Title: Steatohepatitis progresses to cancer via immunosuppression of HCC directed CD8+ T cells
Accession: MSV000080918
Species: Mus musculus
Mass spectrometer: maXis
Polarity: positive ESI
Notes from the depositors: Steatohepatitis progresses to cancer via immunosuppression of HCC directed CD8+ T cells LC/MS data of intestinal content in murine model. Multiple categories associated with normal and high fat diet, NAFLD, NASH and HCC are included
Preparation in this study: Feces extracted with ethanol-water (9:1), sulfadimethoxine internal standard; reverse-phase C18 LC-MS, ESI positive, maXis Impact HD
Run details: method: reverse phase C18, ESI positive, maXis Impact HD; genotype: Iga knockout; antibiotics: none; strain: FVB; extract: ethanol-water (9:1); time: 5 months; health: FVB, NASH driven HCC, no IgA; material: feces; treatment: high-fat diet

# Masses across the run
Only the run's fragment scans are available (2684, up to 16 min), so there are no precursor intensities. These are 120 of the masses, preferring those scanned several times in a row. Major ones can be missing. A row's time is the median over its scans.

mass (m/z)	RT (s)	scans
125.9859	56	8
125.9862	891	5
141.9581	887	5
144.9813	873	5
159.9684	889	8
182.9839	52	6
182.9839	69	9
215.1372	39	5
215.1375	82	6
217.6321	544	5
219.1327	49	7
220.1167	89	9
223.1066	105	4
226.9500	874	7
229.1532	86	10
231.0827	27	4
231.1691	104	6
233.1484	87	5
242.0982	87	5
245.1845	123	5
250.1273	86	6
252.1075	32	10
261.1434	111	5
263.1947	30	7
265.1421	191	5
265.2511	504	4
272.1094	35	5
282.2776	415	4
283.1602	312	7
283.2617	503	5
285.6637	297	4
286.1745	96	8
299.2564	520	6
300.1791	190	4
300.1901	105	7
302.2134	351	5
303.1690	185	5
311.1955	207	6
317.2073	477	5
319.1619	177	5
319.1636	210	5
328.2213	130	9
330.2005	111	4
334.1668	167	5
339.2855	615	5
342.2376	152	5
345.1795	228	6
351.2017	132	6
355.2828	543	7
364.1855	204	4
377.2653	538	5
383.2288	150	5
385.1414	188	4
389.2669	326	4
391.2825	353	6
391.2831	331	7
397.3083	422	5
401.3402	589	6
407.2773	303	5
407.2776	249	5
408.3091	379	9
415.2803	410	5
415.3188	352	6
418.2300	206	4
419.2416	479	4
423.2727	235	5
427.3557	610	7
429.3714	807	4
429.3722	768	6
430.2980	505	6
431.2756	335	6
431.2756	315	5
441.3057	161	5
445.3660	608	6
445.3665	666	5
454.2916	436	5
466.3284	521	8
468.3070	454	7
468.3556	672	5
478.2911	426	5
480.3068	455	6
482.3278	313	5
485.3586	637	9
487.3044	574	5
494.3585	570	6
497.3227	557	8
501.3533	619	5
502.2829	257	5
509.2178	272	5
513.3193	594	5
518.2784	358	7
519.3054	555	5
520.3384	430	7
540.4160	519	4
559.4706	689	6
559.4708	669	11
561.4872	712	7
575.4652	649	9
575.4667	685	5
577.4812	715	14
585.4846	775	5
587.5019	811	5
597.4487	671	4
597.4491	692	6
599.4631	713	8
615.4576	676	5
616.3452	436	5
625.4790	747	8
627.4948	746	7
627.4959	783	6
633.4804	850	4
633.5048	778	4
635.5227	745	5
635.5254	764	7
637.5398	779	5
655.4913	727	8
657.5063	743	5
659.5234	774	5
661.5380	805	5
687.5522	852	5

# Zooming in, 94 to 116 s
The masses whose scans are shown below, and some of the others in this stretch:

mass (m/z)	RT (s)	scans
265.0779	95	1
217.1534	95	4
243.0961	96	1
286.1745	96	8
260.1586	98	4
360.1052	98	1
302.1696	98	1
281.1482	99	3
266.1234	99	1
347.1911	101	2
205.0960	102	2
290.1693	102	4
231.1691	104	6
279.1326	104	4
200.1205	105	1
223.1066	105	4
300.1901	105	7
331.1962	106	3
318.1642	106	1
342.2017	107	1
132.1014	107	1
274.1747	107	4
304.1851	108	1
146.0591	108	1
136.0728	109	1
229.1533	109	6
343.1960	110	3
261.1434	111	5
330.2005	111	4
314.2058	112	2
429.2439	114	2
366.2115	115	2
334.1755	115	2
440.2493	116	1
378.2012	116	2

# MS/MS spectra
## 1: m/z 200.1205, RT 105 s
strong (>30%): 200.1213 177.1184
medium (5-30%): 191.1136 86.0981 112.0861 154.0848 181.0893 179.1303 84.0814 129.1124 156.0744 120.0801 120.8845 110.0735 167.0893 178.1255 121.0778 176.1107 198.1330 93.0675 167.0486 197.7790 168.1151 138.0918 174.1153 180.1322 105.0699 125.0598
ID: Low-mass fragments fit 112.0861 C5H10N3+. No confident formula. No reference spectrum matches.

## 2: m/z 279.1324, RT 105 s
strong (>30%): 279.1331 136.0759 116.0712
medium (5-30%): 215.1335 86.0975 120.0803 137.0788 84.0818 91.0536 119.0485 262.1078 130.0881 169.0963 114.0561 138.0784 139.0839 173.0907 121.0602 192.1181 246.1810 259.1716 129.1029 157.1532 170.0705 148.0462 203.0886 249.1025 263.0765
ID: C14H19N2O4+; most likely C14H18N2O4 as [M+H]+. No structure assigned. (p = 0.98). Likely class: Carboxylic acids and derivatives.
Peaks:
- 279.1331 = precursor
- 262.1078 = C14H16NO4+ (loss of NH3)
- 173.0907 = C7H13N2O3+
- 169.0963 = C8H13N2O2+
- 136.0759 = C8H10NO+
- 121.0602 = C3H9N2O3+
- 120.0803 = C8H10N+
- 119.0485 = C8H7O+
- 91.0536 = C7H7+
Ranked candidates for C14H18N2O4 [M+H]+:
- tyrosyl-proline, NC(Cc1ccc(O)cc1)C(=O)N1CCCC1C(=O)O 0.15
- C=CCC(NC(=O)C(N)Cc1ccc(O)cc1)C(=O)O 0.03
- none of these 0.82

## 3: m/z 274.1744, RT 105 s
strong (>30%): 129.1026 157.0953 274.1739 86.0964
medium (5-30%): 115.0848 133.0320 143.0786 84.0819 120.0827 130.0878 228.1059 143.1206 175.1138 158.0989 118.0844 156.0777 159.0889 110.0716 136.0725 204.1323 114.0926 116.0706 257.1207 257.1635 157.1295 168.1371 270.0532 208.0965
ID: Tentative composition C12H24N3O4+. A better scan would help confirm this.

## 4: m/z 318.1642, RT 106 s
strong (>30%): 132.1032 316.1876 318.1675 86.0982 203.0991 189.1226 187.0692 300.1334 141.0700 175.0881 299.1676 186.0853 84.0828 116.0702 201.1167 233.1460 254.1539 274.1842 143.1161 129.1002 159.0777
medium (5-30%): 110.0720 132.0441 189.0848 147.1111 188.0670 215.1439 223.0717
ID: Mass differences fit C5H7NO3 to 189.1226. Low-mass fragments fit 141.0700 C11H9+, 116.0702 C5H10NO2+. No confident formula. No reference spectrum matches.

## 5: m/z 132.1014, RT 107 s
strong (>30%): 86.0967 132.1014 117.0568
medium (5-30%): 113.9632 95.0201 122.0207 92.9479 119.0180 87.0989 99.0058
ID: Tentatively Leucine, CC(C)CC(N)C(=O)O or a related isomer (C6H13NO2, [M+H]+). (p = 0.56). Likely class: Carboxylic acids and derivatives. A better scan would help confirm this.
Peaks:
- 132.1014 = precursor
- 86.0967 = C5H12N+ (loss of CH2O2)

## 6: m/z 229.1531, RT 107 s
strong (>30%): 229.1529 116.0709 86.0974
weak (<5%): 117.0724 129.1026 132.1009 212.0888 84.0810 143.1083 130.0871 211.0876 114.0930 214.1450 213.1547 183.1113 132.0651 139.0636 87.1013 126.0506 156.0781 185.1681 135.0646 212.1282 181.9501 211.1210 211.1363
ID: C11H21N2O3+; most likely C11H20N2O3 as [M+H]+. No structure assigned. (p = 0.93). Likely class: Carboxylic acids and derivatives. A better scan would help confirm this.
Peaks:
- 229.1529 = precursor
- 129.1026 = C6H13N2O+
- 116.0709 = C5H10NO2+
Ranked candidates for C11H20N2O3 [M+H]+:
- H-Ile-Pro-OH, CCC(C)C(N)C(=O)N1CCCC1C(=O)O 0.17
- Leucylproline, CC(C)CC(N)C(=O)N1CCCC1C(=O)O 0.13
- none of these 0.70

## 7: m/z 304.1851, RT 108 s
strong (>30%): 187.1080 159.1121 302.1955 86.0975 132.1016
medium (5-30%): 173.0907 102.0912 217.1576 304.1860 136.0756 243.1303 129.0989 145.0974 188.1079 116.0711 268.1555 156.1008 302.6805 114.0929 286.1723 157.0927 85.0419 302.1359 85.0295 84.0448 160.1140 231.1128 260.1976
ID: C13H26N3O5+; most likely C13H25N3O5 as [M+H]+. No structure assigned. A better scan would help confirm this. (p = 0.75).
Peaks:
- 304.1860 = precursor
- 187.1080 = C8H15N2O3+
- 173.0907 = C7H13N2O3+
- 159.1121 = C7H15N2O2+
- 156.1008 = C8H14NO2+
- 145.0974 = C6H13N2O2+
- 136.0756 = C8H10NO+
- 132.1016 = C6H14NO2+
- 116.0711 = C5H10NO2+
- 102.0912 = C5H12NO+
- 84.0448 = C4H6NO+
Ranked candidates for C13H25N3O5 [M+H]+:
- Thr-Ala-Leu, CC(C)CC(NC(=O)C(C)NC(=O)C(N)C(C)O)C(=O)O 0.11
- Thr-Ala-Ile, CCC(C)C(NC(=O)C(C)NC(=O)C(N)C(C)O)C(=O)O 0.07
- Ala-Thr-Leu, CC(C)CC(NC(=O)C(NC(=O)C(C)N)C(C)O)C(=O)O 0.03
- none of these 0.79

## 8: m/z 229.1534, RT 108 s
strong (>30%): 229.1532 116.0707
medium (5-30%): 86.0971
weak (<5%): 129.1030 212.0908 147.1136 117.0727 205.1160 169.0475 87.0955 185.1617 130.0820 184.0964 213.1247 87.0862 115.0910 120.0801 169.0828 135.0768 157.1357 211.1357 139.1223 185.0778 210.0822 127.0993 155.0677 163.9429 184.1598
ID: C11H21N2O3+; most likely C11H20N2O3 as [M+H]+. No structure assigned. (p = 0.92). Likely class: Carboxylic acids and derivatives. A better scan would help confirm this.
Peaks:
- 229.1532 = precursor
- 116.0707 = C5H10NO2+

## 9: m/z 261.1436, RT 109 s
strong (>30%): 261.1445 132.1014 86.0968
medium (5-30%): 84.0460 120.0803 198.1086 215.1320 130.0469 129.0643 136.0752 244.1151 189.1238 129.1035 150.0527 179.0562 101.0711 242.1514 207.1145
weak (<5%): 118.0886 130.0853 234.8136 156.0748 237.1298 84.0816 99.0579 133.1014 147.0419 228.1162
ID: Tentatively gamma-Glutamylleucine, CC(C)CC(NC(=O)CCC(N)C(=O)O)C(=O)O or a related isomer (C11H20N2O5, [M+H]+). (p = 0.58). Likely class: Carboxylic acids and derivatives.
Peaks:
- 261.1445 = precursor
- 136.0752 = C8H10NO+
- 133.1014 = C10H13+
- 132.1014 = C6H14NO2+
- 130.0853 = C6H12NO2+
- 129.0643 = C5H9N2O2+
- 120.0803 = C8H10N+
- 101.0711 = C4H9N2O+
- 86.0968 = C5H12N+
Ranked candidates for C11H20N2O5 [M+H]+:
- gamma-Glutamylleucine, CC(C)CC(NC(=O)CCC(N)C(=O)O)C(=O)O 0.43
- gamma-Glu-Ile, CCC(C)C(NC(=O)CCC(N)C(=O)O)C(=O)O 0.22
- 2-[[(4S)-4-amino-4-carboxybutanoyl]amino]hexanoic acid, CCCCC(NC(=O)CCC(N)C(=O)O)C(=O)O 0.06
- none of these 0.29

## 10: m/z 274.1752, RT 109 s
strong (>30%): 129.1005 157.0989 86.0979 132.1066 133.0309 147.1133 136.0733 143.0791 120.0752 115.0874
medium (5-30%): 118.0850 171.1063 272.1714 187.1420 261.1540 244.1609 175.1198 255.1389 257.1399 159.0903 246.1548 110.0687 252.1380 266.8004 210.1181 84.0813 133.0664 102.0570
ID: Low-mass fragments fit 118.0850 C5H12NO2+, 84.0813 C5H10N+. No confident formula. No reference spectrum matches.

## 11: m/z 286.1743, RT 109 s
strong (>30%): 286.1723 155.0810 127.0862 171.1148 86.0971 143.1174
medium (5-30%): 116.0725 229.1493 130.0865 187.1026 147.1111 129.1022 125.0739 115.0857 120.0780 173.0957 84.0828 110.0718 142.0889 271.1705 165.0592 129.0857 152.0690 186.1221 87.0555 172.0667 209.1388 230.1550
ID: Low-mass fragments fit 130.0865 C6H12NO2+, 129.1022 C6H13N2O+, 115.0857 C5H11N2O+, 87.0555 C3H7N2O+. No confident formula. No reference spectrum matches.

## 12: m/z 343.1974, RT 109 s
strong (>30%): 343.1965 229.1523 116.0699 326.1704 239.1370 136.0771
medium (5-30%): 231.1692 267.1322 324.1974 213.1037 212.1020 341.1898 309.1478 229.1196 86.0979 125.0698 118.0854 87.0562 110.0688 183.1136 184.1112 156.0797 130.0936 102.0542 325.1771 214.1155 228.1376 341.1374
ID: Tentative composition C15H27N4O5+. A better scan would help confirm this. (p = 0.80).
Peaks:
- 343.1965 = precursor
- 326.1704 = C15H24N3O5+ (loss of NH3)
- 267.1322 = C13H19N2O4+ (loss of C2H8N2O)
- 239.1370 = C12H19N2O3+
- 231.1692 = C11H23N2O3+
- 229.1523 = C11H21N2O3+
- 229.1196 = C13H15N3O+•
- 212.1020 = C9H14N3O3+
- 184.1112 = C13H14N+
- 156.0797 = C11H10N+
- 125.0698 = C6H9N2O+
- 118.0854 = C5H12NO2+
- 116.0699 = C5H10NO2+
- 102.0542 = C4H8NO2+
Ranked candidates for C15H26N4O5 [M+H]+:
- Asn-Pro-Ile, CCC(C)C(NC(=O)C1CCCN1C(=O)C(N)CC(N)=O)C(=O)O 0.14
- Asn-Pro-Leu, CC(C)CC(NC(=O)C1CCCN1C(=O)C(N)CC(N)=O)C(=O)O 0.04
- none of these 0.82

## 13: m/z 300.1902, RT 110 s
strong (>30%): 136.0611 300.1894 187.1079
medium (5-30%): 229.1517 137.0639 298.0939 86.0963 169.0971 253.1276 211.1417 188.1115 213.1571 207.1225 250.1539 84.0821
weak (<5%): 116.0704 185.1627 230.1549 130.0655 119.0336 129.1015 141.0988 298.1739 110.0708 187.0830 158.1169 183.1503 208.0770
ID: Tentative composition C14H26N3O4+. A better scan would help confirm this.

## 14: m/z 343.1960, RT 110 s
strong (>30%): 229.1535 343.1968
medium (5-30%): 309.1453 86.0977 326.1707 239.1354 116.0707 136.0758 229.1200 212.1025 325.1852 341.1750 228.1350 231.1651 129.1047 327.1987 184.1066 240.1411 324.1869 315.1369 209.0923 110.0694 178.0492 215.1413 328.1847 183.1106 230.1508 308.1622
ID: Tentative composition C15H27N4O5+. A better scan would help confirm this. (p = 0.81).
Peaks:
- 343.1968 = precursor
- 326.1707 = C15H24N3O5+ (loss of NH3)
- 325.1852 = C15H25N4O4+ (loss of H2O)
- 239.1354 = C7H19N4O5+
- 229.1535 = C11H21N2O3+
- 229.1200 = C13H15N3O+•
- 212.1025 = C9H14N3O3+
- 209.0923 = C10H13N2O3+
- 184.1066 = C8H14N3O2+
- 178.0492 = C9H8NO3+
- 136.0758 = C8H10NO+
- 116.0707 = C5H10NO2+
Ranked candidates for C15H26N4O5 [M+H]+:
- Asn-Pro-Ile, CCC(C)C(NC(=O)C1CCCN1C(=O)C(N)CC(N)=O)C(=O)O 0.14
- Asn-Pro-Leu, CC(C)CC(NC(=O)C1CCCN1C(=O)C(N)CC(N)=O)C(=O)O 0.04
- none of these 0.82

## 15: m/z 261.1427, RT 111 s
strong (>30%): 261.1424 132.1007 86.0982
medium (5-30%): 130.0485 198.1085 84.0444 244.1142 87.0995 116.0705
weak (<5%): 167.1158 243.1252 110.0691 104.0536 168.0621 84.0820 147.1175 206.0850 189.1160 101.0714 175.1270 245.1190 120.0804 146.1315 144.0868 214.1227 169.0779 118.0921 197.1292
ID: Tentatively gamma-Glutamylleucine, CC(C)CC(NC(=O)CCC(N)C(=O)O)C(=O)O or a related isomer (C11H20N2O5, [M+H]+). (p = 0.68). Likely class: Carboxylic acids and derivatives. A better scan would help confirm this.
Peaks:
- 261.1424 = precursor
- 132.1007 = C6H14NO2+
- 130.0485 = C5H8NO3+
- 120.0804 = C8H10N+
- 116.0705 = C5H10NO2+
- 101.0714 = C4H9N2O+
- 84.0444 = C4H6NO+
Ranked candidates for C11H20N2O5 [M+H]+:
- gamma-Glutamylleucine, CC(C)CC(NC(=O)CCC(N)C(=O)O)C(=O)O 0.35
- gamma-Glu-Ile, CCC(C)C(NC(=O)CCC(N)C(=O)O)C(=O)O 0.22
- 2-[[(4S)-4-amino-4-carboxybutanoyl]amino]hexanoic acid, CCCCC(NC(=O)CCC(N)C(=O)O)C(=O)O 0.10
- none of these 0.33

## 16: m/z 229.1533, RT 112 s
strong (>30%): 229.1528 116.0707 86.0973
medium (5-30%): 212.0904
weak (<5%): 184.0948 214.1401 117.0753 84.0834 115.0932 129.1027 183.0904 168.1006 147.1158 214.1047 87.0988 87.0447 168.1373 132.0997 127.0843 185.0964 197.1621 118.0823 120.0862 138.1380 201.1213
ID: C11H21N2O3+; most likely C11H20N2O3 as [M+H]+. No structure assigned. (p = 0.93). Likely class: Carboxylic acids and derivatives. A better scan would help confirm this.
Peaks:
- 229.1528 = precursor
- 116.0707 = C5H10NO2+
Ranked candidates for C11H20N2O3 [M+H]+:
- H-Ile-Pro-OH, CCC(C)C(N)C(=O)N1CCCC1C(=O)O 0.08
- Leucylproline, CC(C)CC(N)C(=O)N1CCCC1C(=O)O 0.05
- none of these 0.87

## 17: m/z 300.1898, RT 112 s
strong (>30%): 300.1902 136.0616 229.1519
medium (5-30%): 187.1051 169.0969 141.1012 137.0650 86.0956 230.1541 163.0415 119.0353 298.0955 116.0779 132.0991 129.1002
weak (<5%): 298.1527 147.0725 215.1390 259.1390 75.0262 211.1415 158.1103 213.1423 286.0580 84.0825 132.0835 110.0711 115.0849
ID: Tentative composition C14H26N3O4+. A better scan would help confirm this. (p = 0.83).
Peaks:
- 300.1902 = precursor
- 215.1390 = C10H19N2O3+ (loss of C4H7NO)
- 169.0969 = C8H13N2O2+
- 141.1012 = C7H13N2O+
- 136.0616 = C7H8N2O+•
- 110.0711 = C5H8N3+
- 86.0956 = C5H12N+
Ranked candidates for C14H25N3O4 [M+H]+:
- Leu-Ala-Pro, CC(C)CC(N)C(=O)NC(C)C(=O)N1CCCC1C(=O)O 0.14
- Ile-Pro-Ala, CCC(C)C(N)C(=O)N1CCCC1C(=O)NC(C)C(=O)O 0.04
- Ile-Ala-Pro, CCC(C)C(N)C(=O)NC(C)C(=O)N1CCCC1C(=O)O 0.04
- Leu-Pro-Ala, CC(C)CC(N)C(=O)N1CCCC1C(=O)NC(C)C(=O)O 0.04
- none of these 0.74

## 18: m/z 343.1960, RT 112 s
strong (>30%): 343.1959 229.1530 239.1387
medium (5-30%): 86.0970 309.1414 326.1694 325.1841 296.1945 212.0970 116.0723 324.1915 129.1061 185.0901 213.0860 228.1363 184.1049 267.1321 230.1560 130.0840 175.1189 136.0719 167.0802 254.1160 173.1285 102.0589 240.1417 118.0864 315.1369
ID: Tentative composition C15H27N4O5+. (p = 0.83).
Peaks:
- 343.1959 = precursor
- 326.1694 = C15H24N3O5+ (loss of NH3)
- 325.1841 = C15H25N4O4+ (loss of H2O)
- 267.1321 = C13H19N2O4+ (loss of C2H8N2O)
- 239.1387 = C12H19N2O3+
- 229.1530 = C11H21N2O3+
- 228.1363 = C13H16N4+•
- 213.0860 = C9H13N2O4+
- 185.0901 = C8H13N2O3+
- 175.1189 = C6H15N4O2+
- 173.1285 = C8H17N2O2+
- 167.0802 = C8H11N2O2+
- 136.0719 = C3H10N3O3+
- 118.0864 = C5H12NO2+
- 86.0970 = C5H12N+
Ranked candidates for C15H26N4O5 [M+H]+:
- Asn-Pro-Ile, CCC(C)C(NC(=O)C1CCCN1C(=O)C(N)CC(N)=O)C(=O)O 0.20
- Asn-Pro-Leu, CC(C)CC(NC(=O)C1CCCN1C(=O)C(N)CC(N)=O)C(=O)O 0.05
- CC=C(NC(=O)C(N)CC(N)=O)C(=O)NC(CC(C)C)C(=O)OC (in silico) 0.03
- none of these 0.72

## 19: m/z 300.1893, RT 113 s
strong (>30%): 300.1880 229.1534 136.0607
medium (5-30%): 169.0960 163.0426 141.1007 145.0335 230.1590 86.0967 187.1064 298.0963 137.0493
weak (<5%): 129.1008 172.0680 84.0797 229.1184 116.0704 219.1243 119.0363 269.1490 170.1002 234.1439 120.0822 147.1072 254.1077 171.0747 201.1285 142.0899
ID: Low-mass fragments fit 86.0967 C5H12N+. Tentative formulas, best first: C14H26N3O4+, score 0.15. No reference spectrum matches.

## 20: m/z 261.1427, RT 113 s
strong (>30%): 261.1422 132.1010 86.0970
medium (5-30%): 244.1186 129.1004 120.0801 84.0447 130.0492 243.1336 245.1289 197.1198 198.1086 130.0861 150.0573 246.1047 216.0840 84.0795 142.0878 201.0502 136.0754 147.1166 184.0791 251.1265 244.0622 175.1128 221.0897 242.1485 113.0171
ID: Tentatively gamma-Glutamylleucine, CC(C)CC(NC(=O)CCC(N)C(=O)O)C(=O)O or a related isomer (C11H20N2O5, [M+H]+). (p = 0.58). Likely class: Carboxylic acids and derivatives.
Peaks:
- 261.1422 = precursor
- 243.1336 = C11H19N2O4+ (loss of H2O)
- 136.0754 = C8H10NO+
- 132.1010 = C6H14NO2+
- 130.0861 = C6H12NO2+
- 130.0492 = C5H8NO3+
- 120.0801 = C8H10N+
- 86.0970 = C5H12N+
- 84.0795 = C5H10N+
- 84.0447 = C4H6NO+
Ranked candidates for C11H20N2O5 [M+H]+:
- gamma-Glutamylleucine, CC(C)CC(NC(=O)CCC(N)C(=O)O)C(=O)O 0.32
- gamma-Glu-Ile, CCC(C)C(NC(=O)CCC(N)C(=O)O)C(=O)O 0.23
- 2-[[(4S)-4-amino-4-carboxybutanoyl]amino]hexanoic acid, CCCCC(NC(=O)CCC(N)C(=O)O)C(=O)O 0.07
- none of these 0.38

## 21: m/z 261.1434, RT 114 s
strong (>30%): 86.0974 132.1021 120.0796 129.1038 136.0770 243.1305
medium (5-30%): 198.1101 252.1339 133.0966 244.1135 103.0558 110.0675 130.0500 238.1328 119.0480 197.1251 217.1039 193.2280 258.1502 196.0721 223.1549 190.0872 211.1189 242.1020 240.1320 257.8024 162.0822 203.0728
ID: Mass differences fit C5H7NO3 to 132.1021. Low-mass fragments fit 133.0966 C5H13N2O2+, 132.1021 C6H14NO2+, 130.0500 C5H8NO3+. No confident formula. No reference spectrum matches.

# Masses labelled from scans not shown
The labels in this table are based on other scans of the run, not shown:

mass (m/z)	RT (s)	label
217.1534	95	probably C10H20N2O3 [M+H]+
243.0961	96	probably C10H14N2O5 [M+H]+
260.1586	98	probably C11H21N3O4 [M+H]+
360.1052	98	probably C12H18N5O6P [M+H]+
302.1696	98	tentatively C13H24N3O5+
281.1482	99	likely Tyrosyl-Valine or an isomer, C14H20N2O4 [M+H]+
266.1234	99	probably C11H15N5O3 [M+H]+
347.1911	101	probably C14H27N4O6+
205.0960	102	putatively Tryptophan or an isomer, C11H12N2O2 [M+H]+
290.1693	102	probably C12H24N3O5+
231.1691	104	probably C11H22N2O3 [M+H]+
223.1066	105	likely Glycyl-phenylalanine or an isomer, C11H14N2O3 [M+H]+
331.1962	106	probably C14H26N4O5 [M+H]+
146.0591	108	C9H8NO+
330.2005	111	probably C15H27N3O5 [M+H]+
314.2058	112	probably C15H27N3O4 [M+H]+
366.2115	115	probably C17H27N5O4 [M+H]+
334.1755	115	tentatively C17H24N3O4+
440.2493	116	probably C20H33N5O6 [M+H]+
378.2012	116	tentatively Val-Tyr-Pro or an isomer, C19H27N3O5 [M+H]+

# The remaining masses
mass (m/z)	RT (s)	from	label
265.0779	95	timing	probably [M+Na]+ of the molecule that gives 243.0961 (C10H14N2O5)
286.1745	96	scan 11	unassigned
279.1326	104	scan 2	probably C14H18N2O4 [M+H]+
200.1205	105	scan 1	unassigned
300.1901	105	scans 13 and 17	tentatively C14H26N3O4+
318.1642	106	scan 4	unassigned
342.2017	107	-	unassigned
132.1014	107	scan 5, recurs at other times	tentatively Leucine or an isomer, C6H13NO2 [M+H]+ (perhaps background, or a peak's tail)
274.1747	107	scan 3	tentatively C12H24N3O4+
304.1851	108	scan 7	probably C13H25N3O5 [M+H]+
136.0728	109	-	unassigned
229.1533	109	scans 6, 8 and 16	probably C11H20N2O3 [M+H]+
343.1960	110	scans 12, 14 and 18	tentatively C15H27N4O5+
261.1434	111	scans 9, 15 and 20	tentatively gamma-Glutamylleucine or an isomer, C11H20N2O5 [M+H]+
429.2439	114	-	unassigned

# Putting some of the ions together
- At 96 s, 2 masses probably come from one molecule, C10H14N2O5: 243.0961 [M+H]+ and 265.0779 [M+Na]+.